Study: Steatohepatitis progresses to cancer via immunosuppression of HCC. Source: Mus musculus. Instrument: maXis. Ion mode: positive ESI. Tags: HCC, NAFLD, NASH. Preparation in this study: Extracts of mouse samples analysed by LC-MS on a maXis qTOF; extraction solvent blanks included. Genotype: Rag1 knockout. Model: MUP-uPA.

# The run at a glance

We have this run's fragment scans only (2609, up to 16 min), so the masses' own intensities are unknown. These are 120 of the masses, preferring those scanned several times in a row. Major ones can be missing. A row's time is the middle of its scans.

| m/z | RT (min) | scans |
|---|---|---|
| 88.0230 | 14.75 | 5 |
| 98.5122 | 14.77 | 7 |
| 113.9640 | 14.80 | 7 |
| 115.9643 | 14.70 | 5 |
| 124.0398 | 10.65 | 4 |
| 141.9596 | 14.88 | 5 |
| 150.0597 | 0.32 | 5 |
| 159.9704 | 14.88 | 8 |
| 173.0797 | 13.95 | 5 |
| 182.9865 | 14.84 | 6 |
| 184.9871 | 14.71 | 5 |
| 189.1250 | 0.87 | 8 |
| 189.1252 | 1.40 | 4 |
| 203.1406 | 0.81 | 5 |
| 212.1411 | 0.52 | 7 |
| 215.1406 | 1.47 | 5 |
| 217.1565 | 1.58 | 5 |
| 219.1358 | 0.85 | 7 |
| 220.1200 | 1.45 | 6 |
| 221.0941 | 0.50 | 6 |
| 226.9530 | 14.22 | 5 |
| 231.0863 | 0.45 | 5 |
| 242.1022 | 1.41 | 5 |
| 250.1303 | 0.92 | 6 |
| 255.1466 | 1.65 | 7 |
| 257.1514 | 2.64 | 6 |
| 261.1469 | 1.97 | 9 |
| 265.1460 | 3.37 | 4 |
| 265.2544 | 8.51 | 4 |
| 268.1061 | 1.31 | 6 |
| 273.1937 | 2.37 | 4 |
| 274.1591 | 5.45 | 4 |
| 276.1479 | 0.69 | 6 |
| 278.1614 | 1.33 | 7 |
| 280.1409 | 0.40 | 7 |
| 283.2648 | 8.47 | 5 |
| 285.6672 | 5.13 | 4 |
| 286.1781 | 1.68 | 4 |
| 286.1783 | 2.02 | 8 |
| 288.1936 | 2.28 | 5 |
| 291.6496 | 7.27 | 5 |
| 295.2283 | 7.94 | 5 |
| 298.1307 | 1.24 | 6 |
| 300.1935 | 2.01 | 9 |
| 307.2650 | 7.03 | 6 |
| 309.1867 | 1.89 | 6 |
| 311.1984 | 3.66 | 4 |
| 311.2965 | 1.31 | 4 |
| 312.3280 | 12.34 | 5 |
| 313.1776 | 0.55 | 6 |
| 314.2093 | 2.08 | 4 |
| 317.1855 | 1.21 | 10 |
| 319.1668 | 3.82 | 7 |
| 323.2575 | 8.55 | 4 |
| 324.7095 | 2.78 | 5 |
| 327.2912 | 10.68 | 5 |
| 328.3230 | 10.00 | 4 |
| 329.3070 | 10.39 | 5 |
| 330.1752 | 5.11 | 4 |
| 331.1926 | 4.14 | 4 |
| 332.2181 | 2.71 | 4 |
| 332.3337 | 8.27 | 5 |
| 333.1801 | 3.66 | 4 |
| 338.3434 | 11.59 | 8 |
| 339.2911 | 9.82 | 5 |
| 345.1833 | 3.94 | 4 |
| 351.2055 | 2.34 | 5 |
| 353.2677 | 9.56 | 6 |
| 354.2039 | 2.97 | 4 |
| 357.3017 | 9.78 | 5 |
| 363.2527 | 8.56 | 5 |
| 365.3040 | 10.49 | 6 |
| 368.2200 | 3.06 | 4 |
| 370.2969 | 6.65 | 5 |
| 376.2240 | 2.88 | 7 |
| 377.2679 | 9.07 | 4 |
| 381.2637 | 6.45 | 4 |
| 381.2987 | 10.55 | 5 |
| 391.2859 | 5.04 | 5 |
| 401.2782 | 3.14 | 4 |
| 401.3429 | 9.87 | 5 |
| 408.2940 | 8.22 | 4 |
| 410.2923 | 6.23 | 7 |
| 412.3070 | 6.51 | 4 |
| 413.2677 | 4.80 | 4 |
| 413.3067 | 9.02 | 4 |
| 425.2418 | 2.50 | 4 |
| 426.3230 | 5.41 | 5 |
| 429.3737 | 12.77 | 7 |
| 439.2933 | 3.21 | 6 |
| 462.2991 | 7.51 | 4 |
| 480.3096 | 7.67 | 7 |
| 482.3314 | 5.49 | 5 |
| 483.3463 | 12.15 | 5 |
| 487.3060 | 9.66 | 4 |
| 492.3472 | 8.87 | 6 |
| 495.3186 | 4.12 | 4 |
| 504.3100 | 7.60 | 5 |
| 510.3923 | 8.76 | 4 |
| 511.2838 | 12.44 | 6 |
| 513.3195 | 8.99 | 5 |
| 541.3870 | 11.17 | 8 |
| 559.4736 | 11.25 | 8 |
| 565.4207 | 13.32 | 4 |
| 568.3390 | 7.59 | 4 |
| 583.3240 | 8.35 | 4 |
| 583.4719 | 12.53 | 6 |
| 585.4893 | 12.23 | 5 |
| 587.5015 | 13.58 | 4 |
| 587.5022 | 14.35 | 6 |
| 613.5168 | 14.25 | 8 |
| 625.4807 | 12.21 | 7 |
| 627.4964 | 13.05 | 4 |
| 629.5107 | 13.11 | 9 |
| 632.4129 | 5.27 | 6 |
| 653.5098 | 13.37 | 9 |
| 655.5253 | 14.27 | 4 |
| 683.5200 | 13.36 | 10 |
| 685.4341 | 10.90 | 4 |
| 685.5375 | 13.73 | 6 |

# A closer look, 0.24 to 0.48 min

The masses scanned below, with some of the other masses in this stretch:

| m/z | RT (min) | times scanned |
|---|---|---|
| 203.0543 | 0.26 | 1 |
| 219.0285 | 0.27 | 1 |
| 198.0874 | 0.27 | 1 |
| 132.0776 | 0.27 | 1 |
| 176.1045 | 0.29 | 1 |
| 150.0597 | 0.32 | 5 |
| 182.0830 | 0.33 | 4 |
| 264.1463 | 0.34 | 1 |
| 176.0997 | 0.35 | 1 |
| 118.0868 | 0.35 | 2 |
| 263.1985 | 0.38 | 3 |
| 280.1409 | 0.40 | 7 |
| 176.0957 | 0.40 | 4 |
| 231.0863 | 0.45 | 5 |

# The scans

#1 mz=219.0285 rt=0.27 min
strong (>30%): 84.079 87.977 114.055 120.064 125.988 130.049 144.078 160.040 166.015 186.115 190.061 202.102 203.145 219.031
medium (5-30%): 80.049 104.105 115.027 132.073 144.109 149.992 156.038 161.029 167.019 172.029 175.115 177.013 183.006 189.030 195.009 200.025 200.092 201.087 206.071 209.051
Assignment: Mass differences fit 2 H2O to 183.006.

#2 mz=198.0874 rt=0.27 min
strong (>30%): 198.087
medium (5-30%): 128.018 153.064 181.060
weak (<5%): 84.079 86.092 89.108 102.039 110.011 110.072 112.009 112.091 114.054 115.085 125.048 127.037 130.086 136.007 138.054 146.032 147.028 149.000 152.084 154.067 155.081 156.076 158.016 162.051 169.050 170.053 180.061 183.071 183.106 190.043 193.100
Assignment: The ion is C6H13N3NaO3+. This scan alone may not settle the call.
Ranked candidates for C6H13N3O3 [M+Na]+: Citrulline, NC(=O)NCCCC(N)C(=O)O, p=23%; none of these, p=77%
Assigned peaks: 89.108: C4H13N2+; 110.072: C5H8N3+; 127.037: C4H8NaO3+ loss of C2H5N3; 130.086: C6H12NO2+ loss of HN2NaO; 138.054: C5H9NNaO2+ loss of CH4N2O; 153.064: C5H10N2NaO2+ loss of CH3NO; 155.081: C5H12N2NaO2+ loss of HNCO; 156.076: C4H11N3NaO2+ loss of C2H2O; 170.053: C4H9N3NaO3+ loss of C2H4; 181.060: C6H10N2NaO3+ loss of NH3; 198.087: precursor

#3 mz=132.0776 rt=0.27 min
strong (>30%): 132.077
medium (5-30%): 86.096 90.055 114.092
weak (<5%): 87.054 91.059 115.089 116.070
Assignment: The ion is C4H10N3O2+.

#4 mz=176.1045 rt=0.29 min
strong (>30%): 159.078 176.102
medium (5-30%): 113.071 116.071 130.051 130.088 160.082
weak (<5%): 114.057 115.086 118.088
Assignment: Level 3: C6H13N3O3 | [M+H]+ | Citrulline or isomer | C(CCC(N)C(=O)O)NC(N)=O.
Assigned peaks: 113.071: C5H9N2O+ loss of CH5NO2; 114.057: C5H8NO2+ loss of CH6N2O; 115.086: C5H11N2O+ loss of CH3NO2; 116.071: C5H10NO2+ loss of CH4N2O; 159.078: C6H11N2O3+ loss of NH3

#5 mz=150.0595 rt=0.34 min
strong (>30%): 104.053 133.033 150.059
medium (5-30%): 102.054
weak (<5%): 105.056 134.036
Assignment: Best structure, with high confidence: Methionine, CSCCC(N)C(=O)O (C5H11NO2S, [M+H]+).
Ranked candidates for C5H11NO2S [M+H]+: Methionine, CSCCC(N)C(=O)O, p=91%; none of these, p=9%
Assigned peaks: 102.054: C4H8NO2+ loss of CH4S; 104.053: C4H10NS+ loss of CH2O2; 133.033: C5H9O2S+ loss of NH3

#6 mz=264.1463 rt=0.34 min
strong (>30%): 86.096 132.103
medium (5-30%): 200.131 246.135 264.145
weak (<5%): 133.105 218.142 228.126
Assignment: C11H22NO6+; most likely C11H21NO6 as [M+H]+. No structure assigned.
Ranked candidates for C11H21NO6 [M+H]+: CC(C)CC(NCC(=O)C(O)C(O)CO)C(=O)O, p=8%; CC(C)CC(NC1OC(CO)C(O)C1O)C(=O)O (in silico), p=3%; CC(C)CC(NC(=O)CC(O)C(O)CO)C(=O)O (in silico), p=3%; none of these, p=86%
Assigned peaks: 86.096: C5H12N+; 132.103: C6H14NO2+; 200.131: C10H18NO3+ loss of CH2O2 + H2O; 228.126: C11H18NO4+ loss of 2 H2O; 246.135: C11H20NO5+ loss of H2O; 264.145: precursor

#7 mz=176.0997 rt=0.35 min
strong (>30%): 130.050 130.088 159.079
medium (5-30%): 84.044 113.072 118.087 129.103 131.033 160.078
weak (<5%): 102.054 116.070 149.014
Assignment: Unassigned.

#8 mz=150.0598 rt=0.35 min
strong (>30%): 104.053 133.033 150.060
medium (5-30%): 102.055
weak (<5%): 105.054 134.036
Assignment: Best structure, with high confidence: Methionine, CSCCC(N)C(=O)O (C5H11NO2S, [M+H]+).
Ranked candidates for C5H11NO2S [M+H]+: Methionine, CSCCC(N)C(=O)O, p=91%; none of these, p=9%
Assigned peaks: 102.055: C4H8NO2+ loss of CH4S; 104.053: C4H10NS+ loss of CH2O2; 133.033: C5H9O2S+ loss of NH3; 150.060: precursor

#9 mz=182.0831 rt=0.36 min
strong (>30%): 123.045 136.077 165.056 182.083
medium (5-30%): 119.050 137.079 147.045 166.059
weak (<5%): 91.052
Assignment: [M+H]+ of Tyrosine (C9H11NO3); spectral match. NC(Cc1ccc(O)cc1)C(=O)O.
Assigned peaks: 119.050: C8H7O+ loss of CH5NO2; 123.045: C7H7O2+ loss of C2H5NO; 136.077: C8H10NO+ loss of CH2O2; 147.045: C9H7O2+ loss of H2O + NH3; 165.056: C9H9O3+ loss of NH3; 182.083: precursor

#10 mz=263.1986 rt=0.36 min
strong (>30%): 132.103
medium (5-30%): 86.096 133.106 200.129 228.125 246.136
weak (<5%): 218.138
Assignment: The ion is C12H27N2O4+.
Assigned peaks: 86.096: C5H12N+; 132.103: C6H14NO2+; 200.129: C10H18NO3+; 218.138: C10H20NO4+ loss of C2H7N

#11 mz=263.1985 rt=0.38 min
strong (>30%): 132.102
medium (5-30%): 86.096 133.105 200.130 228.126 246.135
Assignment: The ion is C12H27N2O4+.
Assigned peaks: 86.096: C5H12N+; 132.102: C6H14NO2+; 200.130: C10H18NO3+

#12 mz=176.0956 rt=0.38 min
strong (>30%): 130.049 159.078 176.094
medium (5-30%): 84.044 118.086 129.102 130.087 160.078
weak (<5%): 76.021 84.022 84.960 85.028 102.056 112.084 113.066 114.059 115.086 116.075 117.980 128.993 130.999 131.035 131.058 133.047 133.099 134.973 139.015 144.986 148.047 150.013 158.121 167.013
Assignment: Small ions: 115.086 C5H11N2O+.

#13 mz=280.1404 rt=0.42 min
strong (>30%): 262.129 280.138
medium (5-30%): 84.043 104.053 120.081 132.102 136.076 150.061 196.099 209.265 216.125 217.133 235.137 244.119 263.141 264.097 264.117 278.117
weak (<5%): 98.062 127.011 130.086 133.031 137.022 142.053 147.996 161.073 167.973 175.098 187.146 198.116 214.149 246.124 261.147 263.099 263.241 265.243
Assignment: C11H22NO7+; most likely C11H21NO7 as [M+H]+. No structure assigned. Likely class: Carboxylic acids and derivatives.
Ranked candidates for C11H21NO7 [M+H]+: N-(1-Deoxy-1-fructosyl)valine, CC(C)C(NCC1(O)OC(CO)C(O)C1O)C(=O)O, p=22%; CC(C)C(NCC(=O)C(O)C(O)C(O)CO)C(=O)O, p=12%; N-(1-deoxy-fructopyranos-1-yl)-valine betaine, CC(C)C(NCC1(O)OCC(O)C(O)C1O)C(=O)O, p=9%; CC(C)C(NC(C=O)C(O)C(O)C(O)CO)C(=O)O, p=7%; none of these, p=50%
Assigned peaks: 120.081: C8H10N+; 130.086: C6H12NO2+; 132.102: C6H14NO2+; 136.076: C8H10NO+; 137.022: C7H5O3+; 196.099: C10H14NO3+; 216.125: C10H18NO4+ loss of CH2O2 + H2O; 244.119: C11H18NO5+ loss of 2 H2O; 262.129: C11H20NO6+ loss of H2O; 280.138: precursor

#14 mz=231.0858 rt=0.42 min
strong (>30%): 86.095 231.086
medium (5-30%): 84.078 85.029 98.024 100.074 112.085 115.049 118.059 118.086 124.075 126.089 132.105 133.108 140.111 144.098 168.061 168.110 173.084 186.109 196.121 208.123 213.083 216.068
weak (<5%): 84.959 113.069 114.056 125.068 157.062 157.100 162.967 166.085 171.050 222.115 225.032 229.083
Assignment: Mass differences fit C6H10O4 to 85.029. Small ions: 115.049 C4H7N2O2+.

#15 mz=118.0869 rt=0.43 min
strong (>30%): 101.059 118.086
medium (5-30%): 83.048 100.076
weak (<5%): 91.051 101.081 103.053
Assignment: The ion is C5H12NO2+.
Assigned peaks: 83.048: C5H7O+ loss of H2O + NH3; 100.076: C5H10NO+ loss of H2O; 101.059: C5H9O2+ loss of NH3; 118.086: precursor

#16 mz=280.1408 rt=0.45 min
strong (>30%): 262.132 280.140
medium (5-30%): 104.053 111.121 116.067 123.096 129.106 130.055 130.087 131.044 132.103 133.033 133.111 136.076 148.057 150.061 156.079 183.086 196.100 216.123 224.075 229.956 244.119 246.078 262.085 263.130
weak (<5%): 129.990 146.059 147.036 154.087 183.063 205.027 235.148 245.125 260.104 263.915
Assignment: C11H22NO7+; most likely C11H21NO7 as [M+H]+. No structure assigned. Likely class: Carboxylic acids and derivatives.
Ranked candidates for C11H21NO7 [M+H]+: N-(1-Deoxy-1-fructosyl)valine, CC(C)C(NCC1(O)OC(CO)C(O)C1O)C(=O)O, p=22%; CC(C)C(NCC(=O)C(O)C(O)C(O)CO)C(=O)O, p=12%; N-(1-deoxy-fructopyranos-1-yl)-valine betaine, CC(C)C(NCC1(O)OCC(O)C(O)C1O)C(=O)O, p=9%; CC(C)C(NC(C=O)C(O)C(O)C(O)CO)C(=O)O, p=7%; none of these, p=50%
Assigned peaks: 130.087: C6H12NO2+; 132.103: C6H14NO2+; 136.076: C8H10NO+; 146.059: C9H8NO+; 154.087: C8H12NO2+; 183.086: C6H15O6+ loss of C5H7NO; 196.100: C10H14NO3+; 216.123: C10H18NO4+ loss of CH2O2 + H2O; 244.119: C11H18NO5+ loss of 2 H2O; 262.132: C11H20NO6+ loss of H2O; 280.140: precursor

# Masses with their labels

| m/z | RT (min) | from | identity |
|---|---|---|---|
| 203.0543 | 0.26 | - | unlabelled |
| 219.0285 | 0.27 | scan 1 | unlabelled |
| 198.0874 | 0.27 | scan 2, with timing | probably [M+Na]+ of the molecule that gives 176.1045 (tentatively Citrulline or an isomer) |
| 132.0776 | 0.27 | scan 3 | probably C4H10N3O2+ |
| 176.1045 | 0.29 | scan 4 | tentatively Citrulline or an isomer, C6H13N3O3 [M+H]+ |
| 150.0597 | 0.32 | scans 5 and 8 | Methionine, C5H11NO2S [M+H]+ |
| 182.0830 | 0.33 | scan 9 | putatively Tyrosine, C9H11NO3 [M+H]+ |
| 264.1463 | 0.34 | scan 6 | probably C11H21NO6 [M+H]+ |
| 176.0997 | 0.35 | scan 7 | unlabelled |
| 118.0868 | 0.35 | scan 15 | C5H12NO2+ |
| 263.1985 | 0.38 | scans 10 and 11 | C12H27N2O4+ |
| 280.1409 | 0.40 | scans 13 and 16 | probably C11H21NO7 [M+H]+ |
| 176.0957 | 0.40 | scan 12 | unlabelled |
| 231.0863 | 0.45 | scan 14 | unlabelled |

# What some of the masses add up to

- At 0.29 min, 2 masses probably come from one molecule, tentatively Citrulline or an isomer (C6H13N3O3): 176.1045 [M+H]+ and 198.0874 [M+Na]+.